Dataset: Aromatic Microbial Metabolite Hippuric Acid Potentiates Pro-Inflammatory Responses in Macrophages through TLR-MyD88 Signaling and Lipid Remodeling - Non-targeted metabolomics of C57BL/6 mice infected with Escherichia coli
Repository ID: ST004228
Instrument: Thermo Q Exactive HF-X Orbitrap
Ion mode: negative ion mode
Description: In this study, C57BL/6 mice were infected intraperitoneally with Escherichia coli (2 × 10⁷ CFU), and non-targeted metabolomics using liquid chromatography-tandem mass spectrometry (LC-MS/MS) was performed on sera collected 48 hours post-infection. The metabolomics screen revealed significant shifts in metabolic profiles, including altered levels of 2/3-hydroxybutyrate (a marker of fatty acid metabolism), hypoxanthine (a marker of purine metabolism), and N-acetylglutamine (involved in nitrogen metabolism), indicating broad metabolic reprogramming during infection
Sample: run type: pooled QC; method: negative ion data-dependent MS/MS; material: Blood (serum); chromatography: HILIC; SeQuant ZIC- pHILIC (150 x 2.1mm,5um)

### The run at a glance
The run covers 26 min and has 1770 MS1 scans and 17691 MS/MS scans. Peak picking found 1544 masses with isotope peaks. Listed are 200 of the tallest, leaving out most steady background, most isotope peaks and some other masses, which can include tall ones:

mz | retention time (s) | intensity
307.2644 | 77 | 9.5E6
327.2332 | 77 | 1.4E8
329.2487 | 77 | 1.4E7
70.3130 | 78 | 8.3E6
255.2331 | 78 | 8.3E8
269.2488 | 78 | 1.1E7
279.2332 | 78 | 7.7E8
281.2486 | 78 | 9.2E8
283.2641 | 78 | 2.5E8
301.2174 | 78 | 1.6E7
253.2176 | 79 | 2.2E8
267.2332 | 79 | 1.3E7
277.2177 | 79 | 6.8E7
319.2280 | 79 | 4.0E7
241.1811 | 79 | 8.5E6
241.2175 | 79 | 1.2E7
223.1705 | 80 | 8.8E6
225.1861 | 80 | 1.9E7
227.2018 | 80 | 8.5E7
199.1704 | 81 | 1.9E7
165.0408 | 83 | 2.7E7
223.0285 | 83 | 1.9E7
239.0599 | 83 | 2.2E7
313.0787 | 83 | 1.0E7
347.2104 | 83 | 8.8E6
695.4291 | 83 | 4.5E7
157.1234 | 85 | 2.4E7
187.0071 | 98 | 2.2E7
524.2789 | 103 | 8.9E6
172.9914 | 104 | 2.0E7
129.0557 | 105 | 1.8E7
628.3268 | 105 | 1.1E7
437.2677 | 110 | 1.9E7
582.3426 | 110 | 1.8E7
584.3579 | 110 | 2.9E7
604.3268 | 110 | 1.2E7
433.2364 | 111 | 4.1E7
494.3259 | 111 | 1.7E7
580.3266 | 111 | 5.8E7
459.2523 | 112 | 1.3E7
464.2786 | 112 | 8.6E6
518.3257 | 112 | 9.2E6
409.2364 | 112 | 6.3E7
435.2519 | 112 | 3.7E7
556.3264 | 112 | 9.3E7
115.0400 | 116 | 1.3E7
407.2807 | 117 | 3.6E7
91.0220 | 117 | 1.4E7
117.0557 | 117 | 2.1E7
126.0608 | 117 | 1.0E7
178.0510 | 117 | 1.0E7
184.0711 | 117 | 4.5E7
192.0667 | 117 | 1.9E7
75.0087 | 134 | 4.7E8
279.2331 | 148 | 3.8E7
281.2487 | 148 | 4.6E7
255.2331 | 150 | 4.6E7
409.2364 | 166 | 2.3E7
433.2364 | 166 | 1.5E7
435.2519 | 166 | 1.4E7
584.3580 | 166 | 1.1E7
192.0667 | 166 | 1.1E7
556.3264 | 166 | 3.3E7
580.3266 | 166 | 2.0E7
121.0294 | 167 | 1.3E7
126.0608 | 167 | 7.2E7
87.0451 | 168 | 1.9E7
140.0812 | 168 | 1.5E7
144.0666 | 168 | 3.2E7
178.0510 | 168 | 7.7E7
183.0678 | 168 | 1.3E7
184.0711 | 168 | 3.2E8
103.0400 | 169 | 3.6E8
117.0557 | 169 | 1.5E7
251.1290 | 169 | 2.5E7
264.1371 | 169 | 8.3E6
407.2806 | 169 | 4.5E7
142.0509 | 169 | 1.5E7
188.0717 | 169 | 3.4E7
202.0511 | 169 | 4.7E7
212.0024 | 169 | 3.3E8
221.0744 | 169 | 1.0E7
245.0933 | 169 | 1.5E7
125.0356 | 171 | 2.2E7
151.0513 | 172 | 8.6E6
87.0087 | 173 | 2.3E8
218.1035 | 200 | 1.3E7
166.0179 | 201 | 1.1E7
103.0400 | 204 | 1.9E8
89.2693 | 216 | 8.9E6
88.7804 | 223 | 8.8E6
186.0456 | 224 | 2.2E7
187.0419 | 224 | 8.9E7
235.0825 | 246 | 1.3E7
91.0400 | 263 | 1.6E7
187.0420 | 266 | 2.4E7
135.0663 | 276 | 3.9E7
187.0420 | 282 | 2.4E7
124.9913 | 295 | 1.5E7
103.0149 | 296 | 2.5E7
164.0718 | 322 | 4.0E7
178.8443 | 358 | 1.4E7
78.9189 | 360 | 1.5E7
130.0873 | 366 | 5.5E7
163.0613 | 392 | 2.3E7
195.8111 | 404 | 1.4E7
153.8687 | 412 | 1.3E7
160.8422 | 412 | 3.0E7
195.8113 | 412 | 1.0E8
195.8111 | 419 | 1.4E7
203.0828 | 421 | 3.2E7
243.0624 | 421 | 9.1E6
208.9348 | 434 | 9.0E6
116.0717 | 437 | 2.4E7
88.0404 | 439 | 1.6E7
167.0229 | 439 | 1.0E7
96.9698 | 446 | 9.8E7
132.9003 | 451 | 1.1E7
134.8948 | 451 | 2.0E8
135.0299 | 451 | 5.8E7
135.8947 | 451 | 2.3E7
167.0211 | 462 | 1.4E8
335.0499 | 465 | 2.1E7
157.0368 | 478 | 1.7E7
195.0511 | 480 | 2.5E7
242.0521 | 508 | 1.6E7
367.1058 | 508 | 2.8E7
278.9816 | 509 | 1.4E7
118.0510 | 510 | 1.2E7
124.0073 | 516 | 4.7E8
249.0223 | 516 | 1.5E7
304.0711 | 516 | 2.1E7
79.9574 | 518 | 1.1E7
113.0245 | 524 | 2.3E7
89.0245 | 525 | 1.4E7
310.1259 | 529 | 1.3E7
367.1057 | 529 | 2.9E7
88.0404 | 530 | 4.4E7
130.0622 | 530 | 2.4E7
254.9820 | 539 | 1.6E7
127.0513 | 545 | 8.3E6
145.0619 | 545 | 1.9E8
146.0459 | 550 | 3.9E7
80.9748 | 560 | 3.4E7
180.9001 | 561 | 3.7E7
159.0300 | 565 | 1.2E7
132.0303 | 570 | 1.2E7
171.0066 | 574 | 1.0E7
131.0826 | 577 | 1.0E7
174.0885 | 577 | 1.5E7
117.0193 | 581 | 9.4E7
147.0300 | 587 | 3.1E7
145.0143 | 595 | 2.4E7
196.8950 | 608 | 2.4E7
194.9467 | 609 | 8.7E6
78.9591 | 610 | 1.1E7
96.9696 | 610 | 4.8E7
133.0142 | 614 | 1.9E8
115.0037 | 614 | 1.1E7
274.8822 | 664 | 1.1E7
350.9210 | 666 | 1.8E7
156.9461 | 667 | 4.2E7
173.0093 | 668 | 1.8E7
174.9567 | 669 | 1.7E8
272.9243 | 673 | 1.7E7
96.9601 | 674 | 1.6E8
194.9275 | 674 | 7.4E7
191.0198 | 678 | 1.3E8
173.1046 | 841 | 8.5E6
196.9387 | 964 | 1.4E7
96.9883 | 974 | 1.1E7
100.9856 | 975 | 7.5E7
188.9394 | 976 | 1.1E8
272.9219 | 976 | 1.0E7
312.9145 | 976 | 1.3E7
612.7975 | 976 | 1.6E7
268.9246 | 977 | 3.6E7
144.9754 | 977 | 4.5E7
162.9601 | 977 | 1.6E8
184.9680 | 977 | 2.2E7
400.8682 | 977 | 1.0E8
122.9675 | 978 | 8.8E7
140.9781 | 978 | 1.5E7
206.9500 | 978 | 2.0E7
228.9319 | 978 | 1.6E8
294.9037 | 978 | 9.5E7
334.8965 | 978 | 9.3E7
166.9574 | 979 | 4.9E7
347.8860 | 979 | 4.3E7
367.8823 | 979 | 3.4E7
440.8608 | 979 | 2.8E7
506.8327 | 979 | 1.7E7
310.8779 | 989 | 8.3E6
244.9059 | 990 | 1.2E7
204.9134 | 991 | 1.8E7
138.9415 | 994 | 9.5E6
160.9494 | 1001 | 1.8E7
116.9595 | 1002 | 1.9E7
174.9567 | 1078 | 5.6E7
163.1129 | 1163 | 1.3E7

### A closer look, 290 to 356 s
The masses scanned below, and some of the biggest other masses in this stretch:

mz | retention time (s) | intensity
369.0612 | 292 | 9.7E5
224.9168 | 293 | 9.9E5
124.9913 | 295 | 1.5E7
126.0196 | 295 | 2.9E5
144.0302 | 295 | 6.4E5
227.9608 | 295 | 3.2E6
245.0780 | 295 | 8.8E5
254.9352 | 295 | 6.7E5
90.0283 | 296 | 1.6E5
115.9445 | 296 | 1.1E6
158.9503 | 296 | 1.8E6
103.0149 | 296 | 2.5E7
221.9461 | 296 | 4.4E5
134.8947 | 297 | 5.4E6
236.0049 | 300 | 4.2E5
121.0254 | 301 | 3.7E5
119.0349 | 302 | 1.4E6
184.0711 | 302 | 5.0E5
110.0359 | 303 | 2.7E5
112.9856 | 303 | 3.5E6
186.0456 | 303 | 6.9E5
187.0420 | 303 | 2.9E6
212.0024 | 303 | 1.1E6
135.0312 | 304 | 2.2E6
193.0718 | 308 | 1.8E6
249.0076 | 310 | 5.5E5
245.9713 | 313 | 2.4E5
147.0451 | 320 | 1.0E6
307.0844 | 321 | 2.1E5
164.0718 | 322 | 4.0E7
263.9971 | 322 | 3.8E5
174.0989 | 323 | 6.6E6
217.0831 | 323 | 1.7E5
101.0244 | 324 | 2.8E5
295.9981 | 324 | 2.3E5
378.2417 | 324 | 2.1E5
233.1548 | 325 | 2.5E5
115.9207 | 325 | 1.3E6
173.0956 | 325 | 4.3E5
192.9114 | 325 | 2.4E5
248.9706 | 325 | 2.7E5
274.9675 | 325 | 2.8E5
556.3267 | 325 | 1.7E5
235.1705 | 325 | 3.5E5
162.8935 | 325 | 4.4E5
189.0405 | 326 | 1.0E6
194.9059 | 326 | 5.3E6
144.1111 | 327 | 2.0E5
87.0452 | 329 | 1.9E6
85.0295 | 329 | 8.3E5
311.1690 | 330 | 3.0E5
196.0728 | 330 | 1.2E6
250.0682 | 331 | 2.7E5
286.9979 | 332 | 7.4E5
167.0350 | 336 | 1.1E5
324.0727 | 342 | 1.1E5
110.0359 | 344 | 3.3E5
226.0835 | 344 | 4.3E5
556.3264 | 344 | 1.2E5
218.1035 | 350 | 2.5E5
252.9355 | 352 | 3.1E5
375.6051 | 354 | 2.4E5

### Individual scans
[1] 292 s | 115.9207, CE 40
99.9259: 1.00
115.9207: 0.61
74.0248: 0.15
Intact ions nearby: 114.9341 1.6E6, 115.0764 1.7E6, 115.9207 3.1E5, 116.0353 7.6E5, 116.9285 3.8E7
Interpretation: Likely inorganic or metal-containing ion. Confidence 0.65. The spectrum may be mixed.

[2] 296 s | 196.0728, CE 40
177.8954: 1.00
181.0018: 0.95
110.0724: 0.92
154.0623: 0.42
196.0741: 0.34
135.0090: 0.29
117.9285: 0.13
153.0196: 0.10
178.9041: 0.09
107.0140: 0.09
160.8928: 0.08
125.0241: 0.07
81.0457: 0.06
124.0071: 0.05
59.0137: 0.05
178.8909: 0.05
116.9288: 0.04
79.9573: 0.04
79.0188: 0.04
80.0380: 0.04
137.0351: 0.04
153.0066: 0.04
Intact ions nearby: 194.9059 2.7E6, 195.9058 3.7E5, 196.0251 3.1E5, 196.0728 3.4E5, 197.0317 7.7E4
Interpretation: Composition C8H10N3O3-; not identified further. The spectrum may be mixed.

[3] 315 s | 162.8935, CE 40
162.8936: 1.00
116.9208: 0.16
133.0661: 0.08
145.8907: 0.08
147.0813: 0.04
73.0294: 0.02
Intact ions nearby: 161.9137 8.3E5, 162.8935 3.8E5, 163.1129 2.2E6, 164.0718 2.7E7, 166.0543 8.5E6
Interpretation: Not annotated. The spectrum may be mixed.

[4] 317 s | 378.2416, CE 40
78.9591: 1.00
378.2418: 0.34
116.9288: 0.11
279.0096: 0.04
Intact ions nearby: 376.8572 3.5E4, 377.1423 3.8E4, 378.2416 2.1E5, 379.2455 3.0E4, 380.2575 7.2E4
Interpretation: Likely the lipid SPBP 18:1;O2 (C18H38NO5P, [M-H]-). Confidence 0.76.
Peak formulas, by exact mass:
  78.9591 O3P-
  378.2418 C18H37NO5P- precursor

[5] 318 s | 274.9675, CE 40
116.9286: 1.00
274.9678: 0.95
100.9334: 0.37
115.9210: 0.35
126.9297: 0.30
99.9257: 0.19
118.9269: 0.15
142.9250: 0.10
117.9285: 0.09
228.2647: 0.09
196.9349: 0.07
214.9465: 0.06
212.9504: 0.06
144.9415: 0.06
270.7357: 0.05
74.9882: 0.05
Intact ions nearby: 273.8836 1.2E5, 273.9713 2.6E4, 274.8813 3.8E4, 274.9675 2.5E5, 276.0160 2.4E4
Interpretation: Likely inorganic or metal-containing ion. Confidence 0.80.

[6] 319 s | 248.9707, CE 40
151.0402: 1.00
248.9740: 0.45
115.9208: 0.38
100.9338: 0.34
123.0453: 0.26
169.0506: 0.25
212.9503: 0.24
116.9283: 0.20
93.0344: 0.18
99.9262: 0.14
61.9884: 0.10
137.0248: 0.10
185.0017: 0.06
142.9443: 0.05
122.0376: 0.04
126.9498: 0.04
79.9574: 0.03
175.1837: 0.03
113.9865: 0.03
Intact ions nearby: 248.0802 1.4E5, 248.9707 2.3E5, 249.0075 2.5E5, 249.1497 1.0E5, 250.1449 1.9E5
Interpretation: Unknown. The spectrum may be mixed.

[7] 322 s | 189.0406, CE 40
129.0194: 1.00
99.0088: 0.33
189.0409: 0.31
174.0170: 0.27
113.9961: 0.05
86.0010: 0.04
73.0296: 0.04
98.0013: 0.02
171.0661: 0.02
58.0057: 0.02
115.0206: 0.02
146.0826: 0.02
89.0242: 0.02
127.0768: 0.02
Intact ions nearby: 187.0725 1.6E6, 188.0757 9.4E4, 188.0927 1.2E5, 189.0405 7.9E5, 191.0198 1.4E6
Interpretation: Composition C7H9O6-; not identified further. Confidence 1.00.
Peak formulas, by exact mass:
  99.0088 C4H3O3- (C3H6O3 lost)
  129.0194 C5H5O4- (C2H4O2 lost)
  174.0170 C6H6O6-•
  189.0409 C7H9O6- precursor

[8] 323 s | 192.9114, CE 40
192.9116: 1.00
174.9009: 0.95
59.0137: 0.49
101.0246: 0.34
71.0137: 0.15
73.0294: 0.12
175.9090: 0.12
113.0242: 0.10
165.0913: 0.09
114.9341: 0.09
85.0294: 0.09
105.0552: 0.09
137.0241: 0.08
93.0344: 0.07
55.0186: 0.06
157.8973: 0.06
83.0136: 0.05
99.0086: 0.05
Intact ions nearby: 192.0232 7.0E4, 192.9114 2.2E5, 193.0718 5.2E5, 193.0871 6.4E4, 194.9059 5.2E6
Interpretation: Likely inorganic or metal-containing ion. This scan alone may not settle the call. Confidence 0.78. The spectrum may be mixed.

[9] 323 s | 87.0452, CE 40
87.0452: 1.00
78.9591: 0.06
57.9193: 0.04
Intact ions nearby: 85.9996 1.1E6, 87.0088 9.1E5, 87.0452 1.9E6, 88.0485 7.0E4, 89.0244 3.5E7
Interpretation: Tentative composition C4H7O2-. May be an in-source fragment.

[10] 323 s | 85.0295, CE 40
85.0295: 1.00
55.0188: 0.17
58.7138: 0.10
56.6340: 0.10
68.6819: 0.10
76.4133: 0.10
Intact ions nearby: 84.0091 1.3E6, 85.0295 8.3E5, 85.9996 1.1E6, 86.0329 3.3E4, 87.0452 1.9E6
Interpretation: Composition C4H5O2-; not identified further. This scan alone may not settle the call.

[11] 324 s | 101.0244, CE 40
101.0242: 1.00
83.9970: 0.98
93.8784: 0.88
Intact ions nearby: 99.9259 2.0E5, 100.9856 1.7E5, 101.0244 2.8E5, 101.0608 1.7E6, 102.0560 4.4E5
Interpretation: Composition C4H5O3-; not identified further. This scan alone may not settle the call. The spectrum may be mixed.

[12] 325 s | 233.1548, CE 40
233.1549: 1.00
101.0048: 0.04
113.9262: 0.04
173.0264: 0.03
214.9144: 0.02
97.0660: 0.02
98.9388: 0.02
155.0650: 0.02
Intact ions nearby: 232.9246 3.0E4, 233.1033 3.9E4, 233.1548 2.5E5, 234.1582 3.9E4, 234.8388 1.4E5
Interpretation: Tentative composition C15H21O2-. This scan alone may not settle the call.

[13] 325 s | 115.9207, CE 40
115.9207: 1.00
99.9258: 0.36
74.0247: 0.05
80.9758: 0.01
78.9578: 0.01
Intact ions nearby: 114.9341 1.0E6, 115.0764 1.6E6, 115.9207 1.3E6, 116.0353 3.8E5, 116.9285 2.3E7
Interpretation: Likely inorganic or metal-containing ion. Confidence 0.65.

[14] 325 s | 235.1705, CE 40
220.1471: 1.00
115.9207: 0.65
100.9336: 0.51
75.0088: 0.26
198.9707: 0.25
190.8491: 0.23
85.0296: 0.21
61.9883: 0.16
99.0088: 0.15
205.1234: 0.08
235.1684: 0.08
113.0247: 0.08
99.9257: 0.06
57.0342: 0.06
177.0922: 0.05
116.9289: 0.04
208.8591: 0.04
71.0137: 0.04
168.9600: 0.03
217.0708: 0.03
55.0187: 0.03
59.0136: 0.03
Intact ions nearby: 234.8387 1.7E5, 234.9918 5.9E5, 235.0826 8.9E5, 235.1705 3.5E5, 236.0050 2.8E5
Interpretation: Composition C15H23O2-; not identified further. Some main peaks are unassigned, so the spectrum may be mixed. The spectrum may be mixed.

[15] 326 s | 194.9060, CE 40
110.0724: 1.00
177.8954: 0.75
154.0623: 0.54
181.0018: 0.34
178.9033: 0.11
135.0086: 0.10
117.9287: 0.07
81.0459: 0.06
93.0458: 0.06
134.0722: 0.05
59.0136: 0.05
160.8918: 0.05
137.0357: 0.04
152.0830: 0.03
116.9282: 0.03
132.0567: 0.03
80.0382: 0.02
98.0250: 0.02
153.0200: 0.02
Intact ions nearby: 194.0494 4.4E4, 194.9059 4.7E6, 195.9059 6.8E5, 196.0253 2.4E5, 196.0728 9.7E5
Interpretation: No confident match or formula.

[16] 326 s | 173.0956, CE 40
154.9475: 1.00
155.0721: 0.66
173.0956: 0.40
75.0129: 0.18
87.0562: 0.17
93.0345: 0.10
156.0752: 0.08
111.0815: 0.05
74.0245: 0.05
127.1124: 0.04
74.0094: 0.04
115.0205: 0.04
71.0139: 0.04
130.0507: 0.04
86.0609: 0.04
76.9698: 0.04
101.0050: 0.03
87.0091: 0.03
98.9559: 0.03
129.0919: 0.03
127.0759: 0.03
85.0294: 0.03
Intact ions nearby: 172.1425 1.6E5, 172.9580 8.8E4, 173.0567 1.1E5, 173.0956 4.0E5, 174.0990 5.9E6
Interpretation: No confident match or formula. The spectrum may be mixed.

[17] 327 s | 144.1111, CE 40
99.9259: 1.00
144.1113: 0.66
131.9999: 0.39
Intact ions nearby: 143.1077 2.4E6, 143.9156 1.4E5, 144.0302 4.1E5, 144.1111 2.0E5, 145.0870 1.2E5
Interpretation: Tentative composition C8H15O2-. What was isolated is the M+1 isotope of that ion. The spectrum may be mixed.

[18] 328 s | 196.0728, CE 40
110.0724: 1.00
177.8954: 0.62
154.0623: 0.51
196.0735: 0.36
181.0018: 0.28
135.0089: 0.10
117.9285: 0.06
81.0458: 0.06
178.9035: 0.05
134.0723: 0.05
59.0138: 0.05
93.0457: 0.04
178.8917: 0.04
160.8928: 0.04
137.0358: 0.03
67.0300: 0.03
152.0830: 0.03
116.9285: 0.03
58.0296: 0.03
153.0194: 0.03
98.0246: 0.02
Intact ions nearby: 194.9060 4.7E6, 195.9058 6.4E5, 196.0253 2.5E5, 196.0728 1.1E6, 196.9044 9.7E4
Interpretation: [M-H]- of C8H11N3O3, probably N-Acetylhistidine, CC(=O)NC(Cc1cnc[nH]1)C(=O)O. Confidence 0.72. Likely class: Carboxylic acids and derivatives.
Candidates for C8H11N3O3 [M-H]-, with the chance of each:
  N-Acetylhistidine, CC(=O)NC(Cc1cnc[nH]1)C(=O)O (0.72)
  2-acetamido-3-(1H-imidazol-2-yl)propanoic acid, CC(=O)NC(Cc1ncc[nH]1)C(=O)O (in silico) (0.04)
  3-(1-acetylimidazol-2-yl)-2-aminopropanoic acid, CC(=O)n1ccnc1CC(N)C(=O)O (0.03)
  not listed (0.21)
Peak formulas, by exact mass:
  59.0138 C2H3O2- acetate or sugar cross-ring ion
  81.0458 C4H5N2- (*Cc1cnc[nH]1)
  110.0724 C5H8N3- (C3H2O3 lost)
  134.0723 C7H8N3- (CH2O3 lost)
  154.0623 C6H8N3O2- (C2H2O lost)
  196.0735 C8H10N3O3- precursor

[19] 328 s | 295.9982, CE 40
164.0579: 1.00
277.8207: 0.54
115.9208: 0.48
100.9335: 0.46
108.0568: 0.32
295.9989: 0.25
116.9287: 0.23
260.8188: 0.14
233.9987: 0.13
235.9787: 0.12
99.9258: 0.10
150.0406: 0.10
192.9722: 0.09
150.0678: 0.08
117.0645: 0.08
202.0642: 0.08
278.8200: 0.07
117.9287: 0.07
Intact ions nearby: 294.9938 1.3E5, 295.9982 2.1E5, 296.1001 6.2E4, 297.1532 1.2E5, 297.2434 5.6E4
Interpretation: Likely inorganic or metal-containing ion. Confidence 0.80.

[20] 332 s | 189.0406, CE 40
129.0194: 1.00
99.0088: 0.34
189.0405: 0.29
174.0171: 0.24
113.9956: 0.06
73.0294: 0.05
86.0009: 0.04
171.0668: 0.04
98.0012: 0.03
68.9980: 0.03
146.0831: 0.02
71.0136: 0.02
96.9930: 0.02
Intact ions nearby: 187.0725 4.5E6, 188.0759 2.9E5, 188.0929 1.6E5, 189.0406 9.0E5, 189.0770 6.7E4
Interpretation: Composition C7H9O6-; not identified further. Confidence 1.00.
Peak formulas, by exact mass:
  73.0294 C3H5O2-
  99.0088 C4H3O3- (C3H6O3 lost)
  129.0194 C5H5O4- (C2H4O2 lost)
  174.0171 C6H6O6-•
  189.0405 C7H9O6- precursor

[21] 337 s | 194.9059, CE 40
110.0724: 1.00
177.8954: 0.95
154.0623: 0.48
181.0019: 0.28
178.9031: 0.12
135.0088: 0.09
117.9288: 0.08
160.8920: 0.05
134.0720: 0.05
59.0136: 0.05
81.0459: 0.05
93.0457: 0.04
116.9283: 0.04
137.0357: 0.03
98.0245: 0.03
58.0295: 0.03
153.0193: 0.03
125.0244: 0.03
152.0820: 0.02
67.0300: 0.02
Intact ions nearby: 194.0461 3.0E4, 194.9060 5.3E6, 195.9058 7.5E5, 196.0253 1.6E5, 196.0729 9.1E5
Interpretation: No confident match or formula.

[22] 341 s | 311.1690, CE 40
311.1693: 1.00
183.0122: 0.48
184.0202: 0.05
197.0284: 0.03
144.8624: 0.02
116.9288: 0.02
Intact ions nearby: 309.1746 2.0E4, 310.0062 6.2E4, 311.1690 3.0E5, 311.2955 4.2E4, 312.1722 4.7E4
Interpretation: Likely formula C17H28O3S ([M-H]-, ion C17H27O3S-). Confidence 0.99. Likely class: Benzene and substituted derivatives.
Candidates for C17H28O3S [M-H]-, with the chance of each:
  4-undecan-3-ylbenzenesulfonic acid, CCCCCCCCC(CC)c1ccc(S(=O)(=O)O)cc1 (0.13)
  4-undecan-6-ylbenzenesulfonic acid, CCCCCC(CCCCC)c1ccc(S(=O)(=O)O)cc1 (0.11)
  C11-LAS, CCCCCCC(CCCC)c1ccc(S(=O)(=O)O)cc1 (0.07)
  4-undecan-2-ylbenzenesulfonic acid, CCCCCCCCCC(C)c1ccc(S(=O)(=O)O)cc1 (0.07)
  not listed (0.62)
Peak formulas, by exact mass:
  183.0122 C8H7O3S-
  184.0202 C8H8O3S-•
  197.0284 C9H9O3S-
  311.1693 C17H27O3S- precursor

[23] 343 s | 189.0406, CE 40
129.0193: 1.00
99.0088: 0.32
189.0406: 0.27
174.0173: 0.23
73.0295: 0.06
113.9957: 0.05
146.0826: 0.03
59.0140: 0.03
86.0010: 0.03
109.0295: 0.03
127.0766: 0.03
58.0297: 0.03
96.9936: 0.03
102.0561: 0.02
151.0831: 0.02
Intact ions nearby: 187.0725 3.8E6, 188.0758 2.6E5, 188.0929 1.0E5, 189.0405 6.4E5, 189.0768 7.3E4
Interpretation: Composition C7H9O6-; not identified further. Confidence 1.00.
Peak formulas, by exact mass:
  73.0295 C3H5O2-
  99.0088 C4H3O3- (C3H6O3 lost)
  129.0193 C5H5O4- (C2H4O2 lost)
  174.0173 C6H6O6-•
  189.0406 C7H9O6- precursor

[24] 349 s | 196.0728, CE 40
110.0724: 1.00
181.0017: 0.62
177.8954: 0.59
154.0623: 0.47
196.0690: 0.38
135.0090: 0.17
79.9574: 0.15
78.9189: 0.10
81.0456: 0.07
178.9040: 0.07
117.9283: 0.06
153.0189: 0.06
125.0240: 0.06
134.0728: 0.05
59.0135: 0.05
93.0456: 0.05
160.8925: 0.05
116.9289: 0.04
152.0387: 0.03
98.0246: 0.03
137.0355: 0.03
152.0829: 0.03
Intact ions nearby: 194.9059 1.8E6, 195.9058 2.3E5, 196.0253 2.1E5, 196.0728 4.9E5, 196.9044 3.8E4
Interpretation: [M-H]- of C8H11N3O3, probably N-Acetylhistidine, CC(=O)NC(Cc1cnc[nH]1)C(=O)O. Confidence 0.72. Likely class: Carboxylic acids and derivatives. The spectrum may be mixed.
Candidates for C8H11N3O3 [M-H]-, with the chance of each:
  N-Acetylhistidine, CC(=O)NC(Cc1cnc[nH]1)C(=O)O (0.72)
  2-acetamido-3-(1H-imidazol-2-yl)propanoic acid, CC(=O)NC(Cc1ncc[nH]1)C(=O)O (in silico) (0.04)
  3-(1-acetylimidazol-2-yl)-2-aminopropanoic acid, CC(=O)n1ccnc1CC(N)C(=O)O (0.03)
  not listed (0.21)
Peak formulas, by exact mass:
  59.0135 C2H3O2- acetate or sugar cross-ring ion
  81.0456 C4H5N2- (*Cc1cnc[nH]1)
  93.0456 C5H5N2-
  110.0724 C5H8N3- (C3H2O3 lost)
  125.0240 C6H5O3- (C2H5N3 lost)
  134.0728 C7H8N3- (CH2O3 lost)
  154.0623 C6H8N3O2- (C2H2O lost)

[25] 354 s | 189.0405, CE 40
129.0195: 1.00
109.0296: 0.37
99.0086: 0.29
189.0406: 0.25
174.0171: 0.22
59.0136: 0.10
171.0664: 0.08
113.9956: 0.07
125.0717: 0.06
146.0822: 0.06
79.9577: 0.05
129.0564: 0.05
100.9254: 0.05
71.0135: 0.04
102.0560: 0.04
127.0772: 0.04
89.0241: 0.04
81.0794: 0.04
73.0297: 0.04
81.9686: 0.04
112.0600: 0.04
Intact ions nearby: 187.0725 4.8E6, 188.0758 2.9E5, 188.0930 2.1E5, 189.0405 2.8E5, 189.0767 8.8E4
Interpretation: Composition C7H9O6-; not identified further. Confidence 1.00.
Peak formulas, by exact mass:
  59.0136 C2H3O2-
  71.0135 C3H3O2-
  89.0241 C3H5O3-
  99.0086 C4H3O3- (C3H6O3 lost)
  109.0296 C6H5O2- (CH4O4 lost)
  129.0195 C5H5O4- (C2H4O2 lost)
  174.0171 C6H6O6-•
  189.0406 C7H9O6- precursor

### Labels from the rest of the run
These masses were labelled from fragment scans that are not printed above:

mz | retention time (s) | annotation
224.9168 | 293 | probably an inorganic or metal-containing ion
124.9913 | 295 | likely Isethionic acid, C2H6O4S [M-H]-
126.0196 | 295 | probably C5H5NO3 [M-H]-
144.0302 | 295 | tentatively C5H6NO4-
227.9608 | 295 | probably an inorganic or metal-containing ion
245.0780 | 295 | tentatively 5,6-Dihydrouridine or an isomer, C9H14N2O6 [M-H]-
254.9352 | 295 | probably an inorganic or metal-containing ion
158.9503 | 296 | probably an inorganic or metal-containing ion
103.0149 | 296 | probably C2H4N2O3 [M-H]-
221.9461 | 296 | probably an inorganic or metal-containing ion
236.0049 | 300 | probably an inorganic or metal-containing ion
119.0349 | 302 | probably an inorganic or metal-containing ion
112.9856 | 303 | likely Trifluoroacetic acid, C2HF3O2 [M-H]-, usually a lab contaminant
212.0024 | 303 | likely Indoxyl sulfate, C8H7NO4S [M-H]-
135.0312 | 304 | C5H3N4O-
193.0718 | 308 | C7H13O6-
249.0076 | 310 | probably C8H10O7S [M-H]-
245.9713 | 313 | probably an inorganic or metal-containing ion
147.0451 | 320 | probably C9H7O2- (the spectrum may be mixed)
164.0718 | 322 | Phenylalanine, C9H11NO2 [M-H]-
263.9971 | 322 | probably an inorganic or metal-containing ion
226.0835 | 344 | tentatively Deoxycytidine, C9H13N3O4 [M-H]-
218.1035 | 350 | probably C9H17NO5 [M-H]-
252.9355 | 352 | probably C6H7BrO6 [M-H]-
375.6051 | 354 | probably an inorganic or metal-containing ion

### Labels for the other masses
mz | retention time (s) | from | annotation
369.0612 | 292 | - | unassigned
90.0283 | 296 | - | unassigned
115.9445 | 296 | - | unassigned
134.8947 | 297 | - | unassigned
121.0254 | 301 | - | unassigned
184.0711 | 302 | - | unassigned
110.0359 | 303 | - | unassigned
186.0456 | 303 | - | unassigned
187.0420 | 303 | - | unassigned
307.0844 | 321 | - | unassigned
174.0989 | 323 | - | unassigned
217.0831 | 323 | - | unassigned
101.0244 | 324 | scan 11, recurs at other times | probably C4H5O3- (the spectrum may be mixed) (perhaps background, or a peak's tail)
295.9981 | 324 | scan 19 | probably an inorganic or metal-containing ion
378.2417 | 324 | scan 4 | likely SPBP 18:1;O2, C18H38NO5P [M-H]-
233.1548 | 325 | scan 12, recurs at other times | tentatively C15H21O2- (perhaps background, or a peak's tail)
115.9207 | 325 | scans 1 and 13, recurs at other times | probably an inorganic or metal-containing ion (perhaps background, or a peak's tail)
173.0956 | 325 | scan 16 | unassigned
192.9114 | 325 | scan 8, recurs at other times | probably an inorganic or metal-containing ion (perhaps background, or a peak's tail)
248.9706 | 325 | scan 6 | unassigned
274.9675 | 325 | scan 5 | probably an inorganic or metal-containing ion
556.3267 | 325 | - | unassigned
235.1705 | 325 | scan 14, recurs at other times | probably C15H23O2- (the spectrum may be mixed) (perhaps background, or a peak's tail)
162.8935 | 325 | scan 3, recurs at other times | unassigned (perhaps background, or a peak's tail)
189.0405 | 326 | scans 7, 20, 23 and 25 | C7H9O6-
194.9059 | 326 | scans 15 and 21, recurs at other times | unassigned (perhaps background, or a peak's tail)
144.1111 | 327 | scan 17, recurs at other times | perhaps an isotope peak of C8H15O2- (perhaps background, or a peak's tail)
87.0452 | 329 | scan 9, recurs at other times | tentatively C4H7O2- (perhaps background, or a peak's tail)
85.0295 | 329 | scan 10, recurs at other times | probably C4H5O2- (perhaps background, or a peak's tail)
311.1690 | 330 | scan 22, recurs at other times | probably C17H28O3S [M-H]- (perhaps background, or a peak's tail)
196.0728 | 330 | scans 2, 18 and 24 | likely N-Acetylhistidine, C8H11N3O3 [M-H]-
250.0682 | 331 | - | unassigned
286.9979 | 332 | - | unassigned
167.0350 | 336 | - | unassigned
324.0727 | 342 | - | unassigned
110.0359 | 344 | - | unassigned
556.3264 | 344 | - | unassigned